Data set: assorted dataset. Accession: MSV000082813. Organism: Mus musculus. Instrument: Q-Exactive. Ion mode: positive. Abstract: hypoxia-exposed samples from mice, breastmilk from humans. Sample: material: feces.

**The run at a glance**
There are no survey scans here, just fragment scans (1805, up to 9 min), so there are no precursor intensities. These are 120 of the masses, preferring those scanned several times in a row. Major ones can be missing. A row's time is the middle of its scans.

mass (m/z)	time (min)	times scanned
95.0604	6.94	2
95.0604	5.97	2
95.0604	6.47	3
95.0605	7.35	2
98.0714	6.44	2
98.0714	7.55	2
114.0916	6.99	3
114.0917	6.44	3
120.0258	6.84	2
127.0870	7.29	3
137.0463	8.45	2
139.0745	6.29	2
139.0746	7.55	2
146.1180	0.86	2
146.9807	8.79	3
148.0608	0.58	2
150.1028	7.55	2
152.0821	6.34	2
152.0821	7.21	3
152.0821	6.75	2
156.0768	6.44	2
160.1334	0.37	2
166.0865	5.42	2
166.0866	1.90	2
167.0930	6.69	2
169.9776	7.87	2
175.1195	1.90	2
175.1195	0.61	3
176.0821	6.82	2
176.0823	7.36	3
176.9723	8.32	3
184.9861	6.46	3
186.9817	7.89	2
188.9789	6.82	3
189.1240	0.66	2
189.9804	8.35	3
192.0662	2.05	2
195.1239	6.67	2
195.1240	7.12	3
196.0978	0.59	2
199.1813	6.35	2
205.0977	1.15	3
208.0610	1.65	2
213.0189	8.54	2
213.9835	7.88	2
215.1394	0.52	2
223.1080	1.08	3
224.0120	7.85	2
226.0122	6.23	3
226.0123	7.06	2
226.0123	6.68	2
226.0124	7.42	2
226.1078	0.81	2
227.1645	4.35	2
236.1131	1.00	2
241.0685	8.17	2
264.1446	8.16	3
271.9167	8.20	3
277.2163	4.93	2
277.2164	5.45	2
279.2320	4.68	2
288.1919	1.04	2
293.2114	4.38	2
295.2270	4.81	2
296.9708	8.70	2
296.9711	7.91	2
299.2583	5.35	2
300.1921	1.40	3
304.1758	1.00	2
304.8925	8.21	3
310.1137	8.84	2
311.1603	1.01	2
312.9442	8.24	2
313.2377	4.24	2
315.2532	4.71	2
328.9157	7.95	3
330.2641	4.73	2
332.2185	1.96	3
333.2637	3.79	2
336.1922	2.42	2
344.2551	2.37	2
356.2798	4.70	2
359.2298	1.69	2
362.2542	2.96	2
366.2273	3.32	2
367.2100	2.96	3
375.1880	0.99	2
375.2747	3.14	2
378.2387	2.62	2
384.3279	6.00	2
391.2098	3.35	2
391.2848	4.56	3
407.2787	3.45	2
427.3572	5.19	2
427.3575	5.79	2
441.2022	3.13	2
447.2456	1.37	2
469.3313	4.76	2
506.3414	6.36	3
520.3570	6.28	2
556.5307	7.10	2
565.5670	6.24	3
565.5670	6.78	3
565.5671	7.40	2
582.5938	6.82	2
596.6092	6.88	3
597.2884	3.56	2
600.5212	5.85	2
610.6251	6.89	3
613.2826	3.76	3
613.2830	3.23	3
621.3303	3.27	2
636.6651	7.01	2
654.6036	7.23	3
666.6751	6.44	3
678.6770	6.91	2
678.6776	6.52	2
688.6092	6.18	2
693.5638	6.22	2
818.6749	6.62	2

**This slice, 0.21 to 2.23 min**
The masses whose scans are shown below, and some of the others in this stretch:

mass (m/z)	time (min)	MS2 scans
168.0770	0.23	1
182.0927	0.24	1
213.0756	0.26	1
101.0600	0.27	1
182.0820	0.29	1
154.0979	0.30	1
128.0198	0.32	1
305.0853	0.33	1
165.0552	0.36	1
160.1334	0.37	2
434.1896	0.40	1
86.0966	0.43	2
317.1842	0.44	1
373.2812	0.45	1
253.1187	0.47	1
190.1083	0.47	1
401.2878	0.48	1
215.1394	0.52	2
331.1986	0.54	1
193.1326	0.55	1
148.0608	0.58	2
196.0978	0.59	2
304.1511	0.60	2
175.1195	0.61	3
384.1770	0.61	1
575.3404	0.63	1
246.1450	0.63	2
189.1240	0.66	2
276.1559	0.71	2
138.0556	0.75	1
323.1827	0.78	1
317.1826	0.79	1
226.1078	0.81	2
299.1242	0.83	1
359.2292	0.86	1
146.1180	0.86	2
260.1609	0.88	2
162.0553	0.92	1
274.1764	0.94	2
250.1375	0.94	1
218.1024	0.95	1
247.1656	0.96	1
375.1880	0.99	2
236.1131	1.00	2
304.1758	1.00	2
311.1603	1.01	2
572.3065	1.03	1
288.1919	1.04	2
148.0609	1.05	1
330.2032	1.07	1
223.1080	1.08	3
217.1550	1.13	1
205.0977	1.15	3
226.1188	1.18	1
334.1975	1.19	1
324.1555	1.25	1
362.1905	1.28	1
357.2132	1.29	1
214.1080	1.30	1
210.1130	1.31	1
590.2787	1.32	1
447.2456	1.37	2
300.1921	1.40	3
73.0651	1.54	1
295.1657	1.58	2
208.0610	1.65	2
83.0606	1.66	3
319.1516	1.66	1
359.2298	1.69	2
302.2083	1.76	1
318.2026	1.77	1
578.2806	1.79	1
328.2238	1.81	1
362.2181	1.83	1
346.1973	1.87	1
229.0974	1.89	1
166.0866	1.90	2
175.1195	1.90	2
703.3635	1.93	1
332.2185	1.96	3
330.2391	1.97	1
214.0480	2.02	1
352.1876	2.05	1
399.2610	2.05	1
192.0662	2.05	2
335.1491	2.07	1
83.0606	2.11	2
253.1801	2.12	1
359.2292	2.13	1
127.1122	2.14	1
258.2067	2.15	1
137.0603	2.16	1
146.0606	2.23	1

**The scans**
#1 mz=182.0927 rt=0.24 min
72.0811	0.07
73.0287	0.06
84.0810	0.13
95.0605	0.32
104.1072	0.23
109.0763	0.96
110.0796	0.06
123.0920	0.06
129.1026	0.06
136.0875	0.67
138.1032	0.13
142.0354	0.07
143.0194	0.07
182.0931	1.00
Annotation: C8H12N3O2+; most likely C8H11N3O2 as [M+H]+. No structure assigned. Confidence 0.95.
Peaks:
72.0811 = C4H10N+
73.0287 = C3H5O2+
84.0810 = C5H10N+ loss of C3H2N2O2
95.0605 = C5H7N2+ loss of C3H5NO2
109.0763 = C6H9N2+ loss of C2H3NO2
123.0920 = C7H11N2+ loss of CHNO2
136.0875 = C7H10N3+ loss of CH2O2
138.1032 = C7H12N3+ loss of CO2
182.0931 = C8H12N3O2+ (precursor)
Candidates for C8H11N3O2 [M+H]+, with the chance of each:
CC1NC(C(=O)O)Cc2[nH]cnc21, p=0.34
CC1(C(=O)O)Cc2nc[nH]c2CN1, p=0.05
not listed, p=0.61

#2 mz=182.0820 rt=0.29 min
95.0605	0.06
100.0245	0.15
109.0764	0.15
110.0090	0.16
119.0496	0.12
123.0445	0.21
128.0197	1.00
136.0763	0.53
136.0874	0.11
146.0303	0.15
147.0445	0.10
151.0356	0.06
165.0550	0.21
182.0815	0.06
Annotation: Likely Tyrosine, NC(Cc1ccc(O)cc1)C(=O)O (C9H11NO3, [M+H]+). Much of the strong signal is not assigned to this ion.

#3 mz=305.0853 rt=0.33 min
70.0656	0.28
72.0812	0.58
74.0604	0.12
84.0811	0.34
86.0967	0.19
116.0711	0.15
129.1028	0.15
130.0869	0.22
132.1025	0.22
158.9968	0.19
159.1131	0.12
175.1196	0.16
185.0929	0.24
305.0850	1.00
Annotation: Low-mass fragments fit 130.0869 C6H12NO2+, 116.0711 C5H10NO2+, 86.0967 C5H12N+, 84.0811 C5H10N+, 74.0604 C3H8NO+, 72.0812 C4H10N+, 70.0656 C4H8N+. Commonly read as 86.0967 (leucine or isoleucine immonium), 84.0811 (lysine or pipecolate immonium), 70.0656 (proline immonium), though other structures fit.

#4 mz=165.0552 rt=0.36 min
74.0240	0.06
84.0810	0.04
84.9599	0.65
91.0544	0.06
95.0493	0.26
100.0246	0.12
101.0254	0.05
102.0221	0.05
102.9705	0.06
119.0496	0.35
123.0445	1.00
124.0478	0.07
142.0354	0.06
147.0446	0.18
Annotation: Appears at about the same time as scan 2, and together they fit one molecule, C9H11NO3, as [M+H]+ there and [M+H-NH3]+ here. So this ion is probably C9H9O3+.
Peaks:
91.0544 = C7H7+ loss of C2H2O3
95.0493 = C6H7O+ loss of C3H2O2
119.0496 = C8H7O+ loss of CH2O2
123.0445 = C7H7O2+ loss of C2H2O
147.0446 = C9H7O2+ loss of H2O

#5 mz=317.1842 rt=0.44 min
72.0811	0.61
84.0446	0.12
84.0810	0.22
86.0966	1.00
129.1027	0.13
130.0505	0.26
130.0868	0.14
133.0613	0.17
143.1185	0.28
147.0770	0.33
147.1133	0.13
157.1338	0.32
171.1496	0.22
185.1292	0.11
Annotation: Low-mass fragments fit 171.1496 C9H19N2O+, 157.1338 C8H17N2O+, 147.1133 C6H15N2O2+, 147.0770 C5H11N2O3+, 143.1185 C7H15N2O+, 130.0868 C6H12NO2+, 130.0505 C5H8NO3+, 129.1027 C6H13N2O+, 86.0966 C5H12N+, 84.0810 C5H10N+, 84.0446 C4H6NO+, 72.0811 C4H10N+. Commonly read as 86.0966 (leucine or isoleucine immonium), 84.0810 (lysine or pipecolate immonium), though other structures fit.

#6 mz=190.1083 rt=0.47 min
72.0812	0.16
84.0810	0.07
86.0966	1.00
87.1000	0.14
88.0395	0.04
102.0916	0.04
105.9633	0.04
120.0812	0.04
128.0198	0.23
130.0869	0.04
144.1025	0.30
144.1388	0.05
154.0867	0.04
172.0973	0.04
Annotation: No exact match. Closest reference: Gly-Ile, CCC(C)C(NC(=O)CN)C(=O)O ([M+H]+ 189.1234), shifted by +0.9840 (+O -HN). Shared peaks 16, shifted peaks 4. That gives C8H15NO4 ([M+H]+). Treat the relationship as a lead only.
Peaks:
72.0812 = C4H10N+
84.0810 = C5H10N+
86.0966 = C5H12N+
88.0395 = C3H6NO2+
130.0869 = C6H12NO2+ loss of C2H4O2
144.1025 = C7H14NO2+ loss of CH2O2
172.0973 = C8H14NO3+ loss of H2O

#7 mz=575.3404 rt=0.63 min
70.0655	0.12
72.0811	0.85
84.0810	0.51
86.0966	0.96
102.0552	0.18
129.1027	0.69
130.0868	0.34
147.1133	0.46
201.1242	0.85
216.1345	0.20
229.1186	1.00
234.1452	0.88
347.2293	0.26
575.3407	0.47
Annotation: C25H47N6O9+; most likely C25H46N6O9 as [M+H]+. No structure assigned. Confidence 0.99. Class: Carboxylic acids and derivatives.
Peaks:
70.0655 = C4H8N+
72.0811 = C4H10N+
84.0810 = C5H10N+
86.0966 = C5H12N+
102.0552 = C4H8NO2+
129.1027 = C6H13N2O+
130.0868 = C6H12NO2+
147.1133 = C6H15N2O2+
201.1242 = C9H17N2O3+
216.1345 = C9H18N3O3+
229.1186 = C10H17N2O4+
234.1452 = C9H20N3O4+
347.2293 = C15H31N4O5+
575.3407 = C25H47N6O9+ (precursor)
Candidates for C25H46N6O9 [M+H]+, with the chance of each:
CCC(C)C(NC(=O)C(CCC(=O)O)NC(=O)C(N)C(C)C)C(=O)NC(CO)C(=O)NC(CCCCN)C(=O)O (in silico), p=0.13
not listed, p=0.87

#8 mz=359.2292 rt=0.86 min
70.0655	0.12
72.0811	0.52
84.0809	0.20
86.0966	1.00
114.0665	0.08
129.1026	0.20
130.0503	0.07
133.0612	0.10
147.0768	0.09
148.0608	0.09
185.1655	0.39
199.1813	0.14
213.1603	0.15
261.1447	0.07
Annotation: C16H31N4O5+; most likely C16H30N4O5 as [M+H]+. No structure assigned. Confidence 0.98. Class: Polypeptides.
Peaks:
70.0655 = C4H8N+
72.0811 = C4H10N+
84.0809 = C5H10N+
86.0966 = C5H12N+
114.0665 = C4H8N3O+
129.1026 = C6H13N2O+
130.0503 = C5H8NO3+
133.0612 = C4H9N2O3+
147.0768 = C5H11N2O3+
148.0608 = C5H10NO4+
185.1655 = C10H21N2O+
199.1813 = C11H23N2O+
213.1603 = C11H21N2O2+
261.1447 = C11H21N2O5+ loss of C5H10N2

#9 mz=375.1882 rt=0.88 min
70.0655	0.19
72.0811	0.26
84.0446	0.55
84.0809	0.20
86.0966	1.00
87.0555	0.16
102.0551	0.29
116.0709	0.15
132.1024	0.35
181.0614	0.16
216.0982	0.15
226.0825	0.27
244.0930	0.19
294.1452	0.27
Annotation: C15H27N4O7+; most likely C15H26N4O7 as [M+H]+. No structure assigned. Confidence 0.96.
Peaks:
70.0655 = C4H8N+
72.0811 = C4H10N+
84.0446 = C4H6NO+
84.0809 = C5H10N+
86.0966 = C5H12N+
87.0555 = C3H7N2O+
102.0551 = C4H8NO2+
116.0709 = C5H10NO2+
132.1024 = C6H14NO2+
181.0614 = C8H9N2O3+
216.0982 = C8H14N3O4+
226.0825 = C9H12N3O4+
244.0930 = C9H14N3O5+
294.1452 = C14H20N3O4+
Candidates for C15H26N4O7 [M+H]+, with the chance of each:
Asn-Glu-Ile, CCC(C)C(NC(=O)C(CCC(=O)O)NC(=O)C(N)CC(N)=O)C(=O)O, p=0.09
Asn-Glu-Leu, CC(C)CC(NC(=O)C(CCC(=O)O)NC(=O)C(N)CC(N)=O)C(=O)O, p=0.06
not listed, p=0.85

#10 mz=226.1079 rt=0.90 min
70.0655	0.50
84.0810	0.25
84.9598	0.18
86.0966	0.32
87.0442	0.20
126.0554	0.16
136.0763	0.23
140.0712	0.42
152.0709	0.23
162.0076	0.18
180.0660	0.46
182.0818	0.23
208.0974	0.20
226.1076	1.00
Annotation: Ion formula C11H16NO4+; adduct and structure open. Confidence 0.99.
Peaks:
70.0655 = C4H8N+
84.0810 = C5H10N+
86.0966 = C5H12N+
87.0442 = C4H7O2+
126.0554 = C6H8NO2+
136.0763 = C8H10NO+ loss of C3H6O3
140.0712 = C7H10NO2+ loss of C4H6O2
152.0709 = C8H10NO2+ loss of C3H6O2
180.0660 = C9H10NO3+ loss of C2H6O
182.0818 = C9H12NO3+ loss of C2H4O
208.0974 = C11H14NO3+ loss of H2O
226.1076 = C11H16NO4+ (precursor)

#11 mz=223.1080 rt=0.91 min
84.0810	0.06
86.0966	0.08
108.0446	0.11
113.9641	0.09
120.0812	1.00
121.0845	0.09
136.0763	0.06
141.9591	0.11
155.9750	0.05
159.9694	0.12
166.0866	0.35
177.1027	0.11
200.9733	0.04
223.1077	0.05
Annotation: Level 3: C11H14N2O3 | [M+H]+ | Glycyl-L-phenylalanine or isomer | NCC(=O)NC(Cc1ccccc1)C(=O)O. (Organic acids and derivatives > Carboxylic acids and derivatives).
Peaks:
84.0810 = C5H10N+
86.0966 = C5H12N+
108.0446 = C6H6NO+
120.0812 = C8H10N+
166.0866 = C9H12NO2+ loss of C2H3NO
177.1027 = C10H13N2O+ loss of CH2O2
223.1077 = C11H15N2O3+ (precursor)

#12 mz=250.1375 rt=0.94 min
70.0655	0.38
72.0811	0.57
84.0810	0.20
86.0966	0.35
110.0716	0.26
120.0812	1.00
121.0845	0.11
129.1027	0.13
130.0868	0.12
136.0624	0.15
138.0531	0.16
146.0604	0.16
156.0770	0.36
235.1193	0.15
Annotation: Formula candidates: C13H20N3S+, score 0.30. Low-mass fragments fit 120.0812 C8H10N+, 110.0716 C5H8N3+, 86.0966 C5H12N+, 84.0810 C5H10N+, 72.0811 C4H10N+, 70.0655 C4H8N+. Commonly read as 120.0812 (phenylalanine immonium), 110.0716 (histidine immonium), 86.0966 (leucine or isoleucine immonium), though other structures fit.

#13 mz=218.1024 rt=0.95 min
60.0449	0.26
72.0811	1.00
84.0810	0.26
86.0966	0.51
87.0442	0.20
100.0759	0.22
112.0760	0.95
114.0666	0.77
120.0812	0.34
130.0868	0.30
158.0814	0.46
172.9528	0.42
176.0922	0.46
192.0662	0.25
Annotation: C9H16NO5+; most likely C9H15NO5 as [M+H]+. No structure assigned. Confidence 0.98. Class: Carboxylic acids and derivatives.
Peaks:
60.0449 = C2H6NO+
72.0811 = C4H10N+
84.0810 = C5H10N+
86.0966 = C5H12N+
87.0442 = C4H7O2+
100.0759 = C5H10NO+
112.0760 = C6H10NO+
120.0812 = C8H10N+
130.0868 = C6H12NO2+ loss of C3H4O3
158.0814 = C7H12NO3+ loss of C2H4O2
176.0922 = C7H14NO4+ loss of C2H2O

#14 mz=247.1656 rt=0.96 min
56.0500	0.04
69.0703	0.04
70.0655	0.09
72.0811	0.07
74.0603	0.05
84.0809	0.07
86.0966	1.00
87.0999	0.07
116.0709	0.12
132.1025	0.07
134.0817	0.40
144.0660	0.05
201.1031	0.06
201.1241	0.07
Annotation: Level 3: related to the [M+H]+ ion of Leu-met, CSCCC(NC(=O)C(N)CC(C)C)C(=O)O, with +O -S (-15.9772 Da). (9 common, 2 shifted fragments) So [M+H]+ of C11H22N2O4. The formula is firmer than the structure.
Peaks:
56.0500 = C3H6N+
69.0703 = C5H9+
70.0655 = C4H8N+
72.0811 = C4H10N+
84.0809 = C5H10N+
86.0966 = C5H12N+
116.0709 = C5H10NO2+
132.1025 = C6H14NO2+
134.0817 = C5H12NO3+

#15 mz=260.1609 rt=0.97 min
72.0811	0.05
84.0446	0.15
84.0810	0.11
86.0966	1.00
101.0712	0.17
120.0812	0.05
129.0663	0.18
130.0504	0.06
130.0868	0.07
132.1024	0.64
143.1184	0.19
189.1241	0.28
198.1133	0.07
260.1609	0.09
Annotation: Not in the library, but it fragments like Gly-Ile (CCC(C)C(NC(=O)CN)C(=O)O) offset by +71.0371 = +C3H5NO. 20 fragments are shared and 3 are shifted. Ion C11H22N3O4+, neutral C11H21N3O4. Suggests an alanine-size residue added. The scaffold is a hypothesis.
Peaks:
72.0811 = C4H10N+
84.0446 = C4H6NO+
84.0810 = C5H10N+
86.0966 = C5H12N+
120.0812 = C8H10N+
130.0504 = C5H8NO3+
130.0868 = C6H12NO2+
132.1024 = C6H14NO2+
143.1184 = C7H15N2O+
189.1241 = C8H17N2O3+ loss of C3H5NO
260.1609 = C11H22N3O4+ (precursor)

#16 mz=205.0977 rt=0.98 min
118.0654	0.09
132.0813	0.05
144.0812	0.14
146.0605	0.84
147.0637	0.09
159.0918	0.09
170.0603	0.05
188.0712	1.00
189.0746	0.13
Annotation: [M+H]+, C11H12N2O2, [nH]1cc(CC(N)C(=O)O)c2ccccc12, Tryptophan [level 2] Could also be O=C(O)CNCc1c[nH]c2ccccc12. Compound class: Indoles and derivatives.
Peaks:
118.0654 = C8H8N+ loss of C3H5NO2
132.0813 = C9H10N+ loss of C2H3NO2
144.0812 = C10H10N+ loss of CH3NO2
146.0605 = C9H8NO+ loss of C2H5NO
159.0918 = C10H11N2+ loss of CH2O2
170.0603 = C11H8NO+ loss of H2O + NH3
188.0712 = C11H10NO2+ loss of NH3

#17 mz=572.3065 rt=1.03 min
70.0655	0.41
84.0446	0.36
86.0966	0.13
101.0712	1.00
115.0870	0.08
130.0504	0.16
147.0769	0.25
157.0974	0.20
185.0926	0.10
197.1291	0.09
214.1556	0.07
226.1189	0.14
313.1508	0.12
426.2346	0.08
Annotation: C24H42N7O9+; most likely C24H41N7O9 as [M+H]+. No structure assigned. Confidence 0.96. Class: Polypeptides.
Peaks:
70.0655 = C4H8N+
84.0446 = C4H6NO+
86.0966 = C5H12N+
101.0712 = C4H9N2O+
115.0870 = C5H11N2O+
130.0504 = C5H8NO3+
147.0769 = C5H11N2O3+
157.0974 = C7H13N2O2+
185.0926 = C8H13N2O3+
197.1291 = C10H17N2O2+
214.1556 = C10H20N3O2+
226.1189 = C10H16N3O3+
426.2346 = C19H32N5O6+

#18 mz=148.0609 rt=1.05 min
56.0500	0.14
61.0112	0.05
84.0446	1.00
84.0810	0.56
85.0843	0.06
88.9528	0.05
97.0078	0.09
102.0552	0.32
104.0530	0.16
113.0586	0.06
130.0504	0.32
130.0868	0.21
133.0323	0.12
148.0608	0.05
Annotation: glutamic acid, NC(CCC(=O)O)C(=O)O; C5H9NO4, [M+H]+. No standard was run. Confidence 0.97. Class: Carboxylic acids and derivatives.
Peaks:
56.0500 = C3H6N+ loss of C2H4O4
84.0446 = C4H6NO+ loss of CH2O2 + H2O
102.0552 = C4H8NO2+ loss of CH2O2
130.0504 = C5H8NO3+ loss of H2O
148.0608 = C5H10NO4+ (precursor)
Candidates for C5H9NO4 [M+H]+, with the chance of each:
glutamic acid, NC(CCC(=O)O)C(=O)O, p=0.97
not listed, p=0.03

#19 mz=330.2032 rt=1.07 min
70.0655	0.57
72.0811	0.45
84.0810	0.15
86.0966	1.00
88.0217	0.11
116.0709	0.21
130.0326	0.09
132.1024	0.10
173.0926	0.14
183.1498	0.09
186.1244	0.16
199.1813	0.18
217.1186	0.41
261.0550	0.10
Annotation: C15H28N3O5+; most likely C15H27N3O5 as [M+H]+. No structure assigned. Confidence 0.97.
Peaks:
70.0655 = C4H8N+
72.0811 = C4H10N+
84.0810 = C5H10N+
86.0966 = C5H12N+
116.0709 = C5H10NO2+
132.1024 = C6H14NO2+
173.0926 = C7H13N2O3+
183.1498 = C10H19N2O+
186.1244 = C8H16N3O2+
199.1813 = C11H23N2O+
217.1186 = C9H17N2O4+
Candidates for C15H27N3O5 [M+H]+, with the chance of each:
Ile-Pro-Thr, CCC(C)C(N)C(=O)N1CCCC1C(=O)NC(C(=O)O)C(C)O, p=0.09
Leu-Pro-Thr, CC(C)CC(N)C(=O)N1CCCC1C(=O)NC(C(=O)O)C(C)O, p=0.06
not listed, p=0.85

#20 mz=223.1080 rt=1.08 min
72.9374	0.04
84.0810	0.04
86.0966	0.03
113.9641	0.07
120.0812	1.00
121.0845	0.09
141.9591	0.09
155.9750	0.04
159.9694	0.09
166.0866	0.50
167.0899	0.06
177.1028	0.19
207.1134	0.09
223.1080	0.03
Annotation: [M+H]+ of C11H14N2O3. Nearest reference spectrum Glycyl-L-phenylalanine, NCC(=O)NC(Cc1ccccc1)C(=O)O; the fit is partial, so an isomer is as likely. Class: Organic acids and derivatives / Carboxylic acids and derivatives.
Peaks:
120.0812 = C8H10N+
166.0866 = C9H12NO2+ loss of C2H3NO
177.1028 = C10H13N2O+ loss of CH2O2
223.1080 = C11H15N2O3+ (precursor)

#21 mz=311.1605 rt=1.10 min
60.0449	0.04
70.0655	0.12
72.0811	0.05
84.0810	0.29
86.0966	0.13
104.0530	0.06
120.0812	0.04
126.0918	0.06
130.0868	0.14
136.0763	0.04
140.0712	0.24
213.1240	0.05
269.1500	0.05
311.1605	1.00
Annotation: Best ion formula, uncertain: C15H23N2O5+. Confidence 0.51.
Peaks:
60.0449 = C2H6NO+
70.0655 = C4H8N+
72.0811 = C4H10N+
84.0810 = C5H10N+
86.0966 = C5H12N+
120.0812 = C8H10N+
126.0918 = C7H12NO+
130.0868 = C6H12NO2+
136.0763 = C8H10NO+
140.0712 = C7H10NO2+
213.1240 = C10H17N2O3+ loss of C5H6O2
269.1500 = C13H21N2O4+ loss of C2H2O
311.1605 = C15H23N2O5+ (precursor)

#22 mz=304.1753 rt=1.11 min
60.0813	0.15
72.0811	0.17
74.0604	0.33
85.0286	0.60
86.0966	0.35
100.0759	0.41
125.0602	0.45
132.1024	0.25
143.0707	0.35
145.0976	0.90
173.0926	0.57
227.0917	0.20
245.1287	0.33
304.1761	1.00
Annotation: CAR 7:1;O2, C14H25NO6, [M+H]+; acylcarnitine by its class-specific fragments.
Peaks:
60.0813 = C3H10N+
72.0811 = C4H10N+
74.0604 = C3H8NO+
85.0286 = C4H5O2+
86.0966 = C5H12N+
100.0759 = C5H10NO+
125.0602 = C7H9O2+
132.1024 = C6H14NO2+
143.0707 = C7H11O3+
227.0917 = C11H15O5+
304.1761 = C14H26NO6+ (precursor)

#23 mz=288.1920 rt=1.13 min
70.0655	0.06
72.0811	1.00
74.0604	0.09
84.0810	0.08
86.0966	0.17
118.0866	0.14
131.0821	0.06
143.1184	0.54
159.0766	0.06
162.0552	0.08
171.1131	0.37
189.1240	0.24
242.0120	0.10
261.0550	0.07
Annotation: C13H26N3O4+; most likely C13H25N3O4 as [M+H]+. No structure assigned. Confidence 0.98.
Peaks:
70.0655 = C4H8N+
72.0811 = C4H10N+
74.0604 = C3H8NO+
84.0810 = C5H10N+
86.0966 = C5H12N+
118.0866 = C5H12NO2+
131.0821 = C5H11N2O2+
143.1184 = C7H15N2O+
159.0766 = C6H11N2O3+
171.1131 = C8H15N2O2+
189.1240 = C8H17N2O3+ loss of C5H9NO
Candidates for C13H25N3O4 [M+H]+, with the chance of each:
Ala-Val-Val, CC(N)C(=O)NC(C(=O)NC(C(=O)O)C(C)C)C(C)C, p=0.35
Val-Ala-Val, CC(NC(=O)C(N)C(C)C)C(=O)NC(C(=O)O)C(C)C, p=0.04
not listed, p=0.61

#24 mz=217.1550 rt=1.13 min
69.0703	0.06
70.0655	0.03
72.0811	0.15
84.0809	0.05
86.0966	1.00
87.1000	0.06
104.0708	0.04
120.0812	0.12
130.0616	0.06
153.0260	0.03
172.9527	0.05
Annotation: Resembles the [M+H]+ spectrum of Leucylvaline (CC(C)CC(N)C(=O)NC(C(=O)O)C(C)C, m/z 231.1703); the precursor differs by -CH2. (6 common, 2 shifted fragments) That gives C10H20N2O3 ([M+H]+). Treat the relationship as a lead only.
Peaks:
69.0703 = C5H9+
70.0655 = C4H8N+
72.0811 = C4H10N+
86.0966 = C5H12N+
104.0708 = C4H10NO2+

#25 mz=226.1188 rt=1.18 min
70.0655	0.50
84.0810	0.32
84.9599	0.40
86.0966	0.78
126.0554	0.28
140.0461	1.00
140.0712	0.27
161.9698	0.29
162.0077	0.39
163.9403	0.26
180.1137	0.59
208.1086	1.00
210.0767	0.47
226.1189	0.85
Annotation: Best ion formula, uncertain: C10H16N3O3+. Confidence 0.54.
Peaks:
70.0655 = C4H8N+
84.0810 = C5H10N+
86.0966 = C5H12N+
126.0554 = C6H8NO2+
140.0461 = C5H6N3O2+ loss of C5H10O
140.0712 = C7H10NO2+ loss of C3H6N2O
180.1137 = C9H14N3O+ loss of CH2O2
208.1086 = C10H14N3O2+ loss of H2O
226.1189 = C10H16N3O3+ (precursor)

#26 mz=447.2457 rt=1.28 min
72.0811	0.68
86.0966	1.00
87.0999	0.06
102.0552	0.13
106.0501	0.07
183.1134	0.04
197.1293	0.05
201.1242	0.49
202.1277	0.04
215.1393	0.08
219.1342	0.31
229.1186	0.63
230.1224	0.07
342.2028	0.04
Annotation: C19H35N4O8+; most likely C19H34N4O8 as [M+H]+. No structure assigned. Confidence 1.00. Class: Polypeptides.
Peaks:
72.0811 = C4H10N+
86.0966 = C5H12N+
102.0552 = C4H8NO2+
106.0501 = C3H8NO3+
197.1293 = C10H17N2O2+
201.1242 = C9H17N2O3+
215.1393 = C10H19N2O3+
219.1342 = C9H19N2O4+
229.1186 = C10H17N2O4+
Candidates for C19H34N4O8 [M+H]+, with the chance of each:
CCC(C)C(NC(=O)C(CCC(=O)O)NC(=O)C(N)C(C)C)C(=O)NC(CO)C(=O)O (in silico), p=0.16
not listed, p=0.84

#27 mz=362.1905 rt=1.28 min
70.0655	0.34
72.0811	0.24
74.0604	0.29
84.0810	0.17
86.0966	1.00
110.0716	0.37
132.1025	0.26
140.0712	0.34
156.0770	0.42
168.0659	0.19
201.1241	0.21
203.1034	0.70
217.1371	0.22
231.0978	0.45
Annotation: [M+H]+ of C15H27N3O7; a weak lead is Thr-Glu-Ile, CCC(C)C(NC(=O)C(CCC(=O)O)NC(=O)C(N)C(C)O)C(=O)O or something close to it. Confidence 0.51.
Peaks:
70.0655 = C4H8N+
72.0811 = C4H10N+
74.0604 = C3H8NO+
84.0810 = C5H10N+
86.0966 = C5H12N+
110.0716 = C5H8N3+
132.1025 = C6H14NO2+
140.0712 = C7H10NO2+
156.0770 = C6H10N3O2+
168.0659 = C8H10NO3+
201.1241 = C9H17N2O3+
203.1034 = C8H15N2O4+
231.0978 = C9H15N2O5+

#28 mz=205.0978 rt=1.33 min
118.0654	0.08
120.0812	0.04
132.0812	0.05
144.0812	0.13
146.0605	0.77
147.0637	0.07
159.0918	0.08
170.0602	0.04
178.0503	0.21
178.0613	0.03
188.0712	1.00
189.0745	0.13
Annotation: [M+H]+ of Tryptophan (C11H12N2O2); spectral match. c1(CC(N)C(=O)O)c[nH]c2ccccc12 Alternative with the same formula: O=C(O)CNCc1c[nH]c2ccccc12. (Organoheterocyclic compounds > Indoles and derivatives).
Peaks:
118.0654 = C8H8N+ loss of C3H5NO2
132.0812 = C9H10N+ loss of C2H3NO2
144.0812 = C10H10N+ loss of CH3NO2
146.0605 = C9H8NO+ loss of C2H5NO
159.0918 = C10H11N2+ loss of CH2O2
170.0602 = C11H8NO+ loss of H2O + NH3
188.0712 = C11H10NO2+ loss of NH3

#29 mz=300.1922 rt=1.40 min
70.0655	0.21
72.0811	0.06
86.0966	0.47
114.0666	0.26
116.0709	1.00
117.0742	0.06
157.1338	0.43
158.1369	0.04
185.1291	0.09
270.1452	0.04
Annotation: C14H26N3O4+; most likely C14H25N3O4 as [M+H]+. No structure assigned. Confidence 0.99. Class: Carboxylic acids and derivatives.
Peaks:
70.0655 = C4H8N+
72.0811 = C4H10N+
86.0966 = C5H12N+
114.0666 = C4H8N3O+
116.0709 = C5H10NO2+
157.1338 = C8H17N2O+
185.1291 = C9H17N2O2+
270.1452 = C12H20N3O4+ loss of C2H6
Candidates for C14H25N3O4 [M+H]+, with the chance of each:
Ala-Ile-Pro, CCC(C)C(NC(=O)C(C)N)C(=O)N1CCCC1C(=O)O, p=0.34
Ala-Leu-Pro, CC(C)CC(NC(=O)C(C)N)C(=O)N1CCCC1C(=O)O, p=0.09
Leu-Ala-Pro, CC(C)CC(N)C(=O)NC(C)C(=O)N1CCCC1C(=O)O, p=0.04
not listed, p=0.53

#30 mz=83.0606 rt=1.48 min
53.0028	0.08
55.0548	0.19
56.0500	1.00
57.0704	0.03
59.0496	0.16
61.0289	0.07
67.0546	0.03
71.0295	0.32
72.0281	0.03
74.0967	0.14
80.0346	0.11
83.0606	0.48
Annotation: C4H7N2+; most likely C4H6N2 as [M+H]+. No structure assigned. Confidence 0.97.
Peaks:
56.0500 = C3H6N+ loss of HCN
83.0606 = C4H7N2+ (precursor)
Candidates for C4H6N2 [M+H]+, with the chance of each:
Fomepizole, Cc1cn[nH]c1, p=0.32
4-methylimidazole, Cc1cnc[nH]1, p=0.06
not listed, p=0.62

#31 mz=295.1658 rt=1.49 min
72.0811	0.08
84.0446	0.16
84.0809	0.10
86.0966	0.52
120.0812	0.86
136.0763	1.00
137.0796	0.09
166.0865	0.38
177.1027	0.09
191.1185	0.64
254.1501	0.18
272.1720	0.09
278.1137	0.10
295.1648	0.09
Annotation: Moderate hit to H-Tyr-Leu-OH, CC(C)CC(NC(=O)C(N)Cc1ccc(O)cc1)C(=O)O; C15H22N2O4 as [M+H]+. The formula is firmer than the structure. (Organic acids and derivatives > Carboxylic acids and derivatives).
Peaks:
72.0811 = C4H10N+
84.0446 = C4H6NO+
84.0809 = C5H10N+
86.0966 = C5H12N+
120.0812 = C8H10N+
136.0763 = C8H10NO+
166.0865 = C9H12NO2+
177.1027 = C10H13N2O+
295.1648 = C15H23N2O4+ (precursor)

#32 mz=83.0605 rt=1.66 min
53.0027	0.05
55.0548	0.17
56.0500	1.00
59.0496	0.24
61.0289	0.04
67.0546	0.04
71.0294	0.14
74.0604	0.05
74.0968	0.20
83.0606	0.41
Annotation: C4H7N2+; most likely C4H6N2 as [M+H]+. No structure assigned. Confidence 0.96.
Peaks:
56.0500 = C3H6N+ loss of HCN
83.0606 = C4H7N2+ (precursor)
Candidates for C4H6N2 [M+H]+, with the chance of each:
Fomepizole, Cc1cn[nH]c1, p=0.32
4-methylimidazole, Cc1cnc[nH]1, p=0.06
not listed, p=0.62

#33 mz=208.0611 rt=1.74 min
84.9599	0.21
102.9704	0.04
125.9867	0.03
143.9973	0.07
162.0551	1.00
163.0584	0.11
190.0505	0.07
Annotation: C10H10NO4+; most likely C10H9NO4 as [M+H]+. No structure assigned. Confidence 0.91.
Peaks:
162.0551 = C9H8NO2+ loss of CH2O2
190.0505 = C10H8NO3+ loss of H2O

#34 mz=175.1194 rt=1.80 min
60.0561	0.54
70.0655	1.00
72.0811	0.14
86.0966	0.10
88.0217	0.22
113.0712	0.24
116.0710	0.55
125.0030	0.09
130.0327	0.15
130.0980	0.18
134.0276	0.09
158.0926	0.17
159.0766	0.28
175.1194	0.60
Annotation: Tentative: Arginine (C6H14N4O2, [M+H]+), N=C(N)NCCCC(N)C(=O)O, or a close isomer. (Organic acids and derivatives > Carboxylic acids and derivatives).
Peaks:
70.0655 = C4H8N+
72.0811 = C4H10N+
113.0712 = C5H9N2O+ loss of CH6N2O
116.0710 = C5H10NO2+ loss of CH5N3
130.0980 = C5H12N3O+ loss of CH3NO
158.0926 = C6H12N3O2+ loss of NH3
175.1194 = C6H15N4O2+ (precursor)

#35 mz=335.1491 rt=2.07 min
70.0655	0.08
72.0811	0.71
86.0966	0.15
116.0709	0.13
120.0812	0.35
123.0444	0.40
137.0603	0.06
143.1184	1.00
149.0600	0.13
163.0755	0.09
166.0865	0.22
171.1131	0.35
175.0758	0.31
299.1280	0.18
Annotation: Mass differences fit 2 H2O to 299.1280. Low-mass fragments fit 171.1131 C8H15N2O2+, 143.1184 C7H15N2O+, 137.0603 C8H9O2+, 123.0444 C7H7O2+, 120.0812 C8H10N+, 116.0709 C5H10NO2+, 86.0966 C5H12N+, 72.0811 C4H10N+, 70.0655 C4H8N+. Commonly read as 120.0812 (phenylalanine immonium), 86.0966 (leucine or isoleucine immonium), though other structures fit.

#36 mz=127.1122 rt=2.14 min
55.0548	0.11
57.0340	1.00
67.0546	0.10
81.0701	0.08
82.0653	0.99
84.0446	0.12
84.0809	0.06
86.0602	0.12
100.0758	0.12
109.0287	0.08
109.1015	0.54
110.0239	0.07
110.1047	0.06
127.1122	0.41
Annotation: C8H15O+; most likely C8H14O as [M+H]+. No structure assigned. Confidence 0.73.
Peaks:
55.0548 = C4H7+ loss of C4H8O
57.0340 = C3H5O+ loss of C5H10
67.0546 = C5H7+ loss of C3H8O
81.0701 = C6H9+ loss of C2H6O
109.1015 = C8H13+ loss of H2O
127.1122 = C8H15O+ (precursor)
Candidates for C8H14O [M+H]+, with the chance of each:
octenal, CCCCCC=CC=O, p=0.47
Oct-1-en-3-one, C=CC(=O)CCCCC, p=0.05
5-methylhept-2-enal, CCC(C)CC=CC=O, p=0.04
4-ethylhex-2-enal, CCC(C=CC=O)CC, p=0.03
not listed, p=0.41

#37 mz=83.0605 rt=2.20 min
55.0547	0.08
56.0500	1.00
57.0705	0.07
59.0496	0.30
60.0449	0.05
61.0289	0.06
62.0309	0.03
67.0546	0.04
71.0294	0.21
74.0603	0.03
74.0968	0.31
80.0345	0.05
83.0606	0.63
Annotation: C4H7N2+; most likely C4H6N2 as [M+H]+. No structure assigned. Confidence 0.95.
Peaks:
56.0500 = C3H6N+ loss of HCN
83.0606 = C4H7N2+ (precursor)
Candidates for C4H6N2 [M+H]+, with the chance of each:
Fomepizole, Cc1cn[nH]c1, p=0.31
4-methylimidazole, Cc1cnc[nH]1, p=0.06
not listed, p=0.63

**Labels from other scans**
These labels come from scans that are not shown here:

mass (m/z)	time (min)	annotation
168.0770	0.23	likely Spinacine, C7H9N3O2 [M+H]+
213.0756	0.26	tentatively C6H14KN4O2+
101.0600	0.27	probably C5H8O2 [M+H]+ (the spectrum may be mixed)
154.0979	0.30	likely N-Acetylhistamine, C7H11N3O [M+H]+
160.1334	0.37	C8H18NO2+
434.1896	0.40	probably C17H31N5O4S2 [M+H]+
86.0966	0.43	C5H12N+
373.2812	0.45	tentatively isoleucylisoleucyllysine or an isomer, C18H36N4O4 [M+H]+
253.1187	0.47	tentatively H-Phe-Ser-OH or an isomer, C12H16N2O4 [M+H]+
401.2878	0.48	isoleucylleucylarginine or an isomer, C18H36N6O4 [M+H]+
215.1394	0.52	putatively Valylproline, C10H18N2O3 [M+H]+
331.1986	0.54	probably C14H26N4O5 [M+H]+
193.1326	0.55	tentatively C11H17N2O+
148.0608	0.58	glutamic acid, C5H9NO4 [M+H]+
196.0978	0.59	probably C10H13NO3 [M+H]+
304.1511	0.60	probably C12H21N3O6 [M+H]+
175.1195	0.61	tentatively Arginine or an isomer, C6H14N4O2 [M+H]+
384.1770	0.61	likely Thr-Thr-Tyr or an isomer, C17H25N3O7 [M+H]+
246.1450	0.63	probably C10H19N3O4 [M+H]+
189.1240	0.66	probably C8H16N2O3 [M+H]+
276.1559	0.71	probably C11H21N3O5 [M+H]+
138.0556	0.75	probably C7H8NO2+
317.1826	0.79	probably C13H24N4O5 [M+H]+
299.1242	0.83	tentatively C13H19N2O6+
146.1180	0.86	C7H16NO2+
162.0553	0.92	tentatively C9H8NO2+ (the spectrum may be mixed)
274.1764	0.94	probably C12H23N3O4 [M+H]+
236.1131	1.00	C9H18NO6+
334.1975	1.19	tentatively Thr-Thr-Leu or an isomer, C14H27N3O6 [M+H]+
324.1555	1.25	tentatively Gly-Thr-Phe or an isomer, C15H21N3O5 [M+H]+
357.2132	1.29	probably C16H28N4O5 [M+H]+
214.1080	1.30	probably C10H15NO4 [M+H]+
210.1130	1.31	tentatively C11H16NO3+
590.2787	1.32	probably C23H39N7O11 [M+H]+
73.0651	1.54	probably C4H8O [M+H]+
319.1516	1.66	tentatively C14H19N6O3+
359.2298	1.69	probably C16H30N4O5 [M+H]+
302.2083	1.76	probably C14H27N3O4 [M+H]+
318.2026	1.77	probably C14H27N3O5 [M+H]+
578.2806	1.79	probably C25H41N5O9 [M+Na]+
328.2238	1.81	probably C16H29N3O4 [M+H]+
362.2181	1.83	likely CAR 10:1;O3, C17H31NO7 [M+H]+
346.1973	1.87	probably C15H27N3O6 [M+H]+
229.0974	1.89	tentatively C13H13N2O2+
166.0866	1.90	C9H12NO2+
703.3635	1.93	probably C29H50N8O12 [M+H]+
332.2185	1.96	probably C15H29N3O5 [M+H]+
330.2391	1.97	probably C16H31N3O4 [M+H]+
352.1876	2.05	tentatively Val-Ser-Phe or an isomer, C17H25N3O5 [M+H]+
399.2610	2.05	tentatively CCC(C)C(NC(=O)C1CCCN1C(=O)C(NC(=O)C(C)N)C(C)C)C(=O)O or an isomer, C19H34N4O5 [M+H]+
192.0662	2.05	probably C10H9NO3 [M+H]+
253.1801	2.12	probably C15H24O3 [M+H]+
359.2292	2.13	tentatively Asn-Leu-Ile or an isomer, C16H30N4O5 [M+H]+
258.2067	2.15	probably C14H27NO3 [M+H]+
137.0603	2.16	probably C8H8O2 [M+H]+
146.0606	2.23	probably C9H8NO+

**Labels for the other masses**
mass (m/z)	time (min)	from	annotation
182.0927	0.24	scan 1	probably C8H11N3O2 [M+H]+
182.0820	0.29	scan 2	likely Tyrosine, C9H11NO3 [M+H]+ (the spectrum may be mixed)
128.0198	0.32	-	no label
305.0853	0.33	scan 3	no label
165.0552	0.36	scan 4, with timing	probably [M+H-NH3]+ of the molecule that gives 182.0820 (likely Tyrosine)
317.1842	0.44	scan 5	no label
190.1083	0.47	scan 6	probably C8H15NO4 [M+H]+
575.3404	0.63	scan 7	probably C25H46N6O9 [M+H]+
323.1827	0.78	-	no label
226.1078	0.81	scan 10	C11H16NO4+
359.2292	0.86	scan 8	probably C16H30N4O5 [M+H]+
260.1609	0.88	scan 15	C11H22N3O4+
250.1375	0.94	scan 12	no label
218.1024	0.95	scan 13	probably C9H15NO5 [M+H]+
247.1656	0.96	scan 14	probably C11H22N2O4 [M+H]+
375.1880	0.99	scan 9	probably C15H26N4O7 [M+H]+
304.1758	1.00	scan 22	CAR 7:1;O2, C14H25NO6 [M+H]+
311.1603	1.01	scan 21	tentatively C15H23N2O5+
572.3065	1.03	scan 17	probably C24H41N7O9 [M+H]+
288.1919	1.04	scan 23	probably C13H25N3O4 [M+H]+
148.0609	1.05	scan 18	glutamic acid, C5H9NO4 [M+H]+
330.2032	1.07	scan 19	probably C15H27N3O5 [M+H]+
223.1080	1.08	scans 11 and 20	tentatively Glycyl-L-phenylalanine or an isomer, C11H14N2O3 [M+H]+
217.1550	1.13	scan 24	probably C10H20N2O3 [M+H]+
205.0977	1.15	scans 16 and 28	putatively Tryptophan or an isomer, C11H12N2O2 [M+H]+
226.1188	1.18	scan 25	tentatively C10H16N3O3+
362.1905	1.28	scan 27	tentatively Thr-Glu-Ile or an isomer, C15H27N3O7 [M+H]+
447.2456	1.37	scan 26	probably C19H34N4O8 [M+H]+
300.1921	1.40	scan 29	probably C14H25N3O4 [M+H]+
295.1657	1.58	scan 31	tentatively H-Tyr-Leu-OH or an isomer, C15H22N2O4 [M+H]+
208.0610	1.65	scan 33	probably C10H9NO4 [M+H]+
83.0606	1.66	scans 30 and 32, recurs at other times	probably C4H6N2 [M+H]+ (perhaps background, or a peak's tail)
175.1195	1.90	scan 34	tentatively Arginine or an isomer, C6H14N4O2 [M+H]+
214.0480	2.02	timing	probably [M+Na]+ of the molecule that gives 192.0662 (C10H9NO3)
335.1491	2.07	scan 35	no label
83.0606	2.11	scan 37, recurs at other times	probably C4H6N2 [M+H]+ (perhaps background, or a peak's tail)
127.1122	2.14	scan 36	probably C8H14O [M+H]+

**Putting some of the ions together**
- At 0.29 min, 2 masses probably come from one molecule, likely Tyrosine (C9H11NO3): 182.0820 [M+H]+ and 165.0552 [M+H-NH3]+.
- At 2.05 min, 2 masses probably come from one molecule, C10H9NO3: 192.0662 [M+H]+ and 214.0480 [M+Na]+.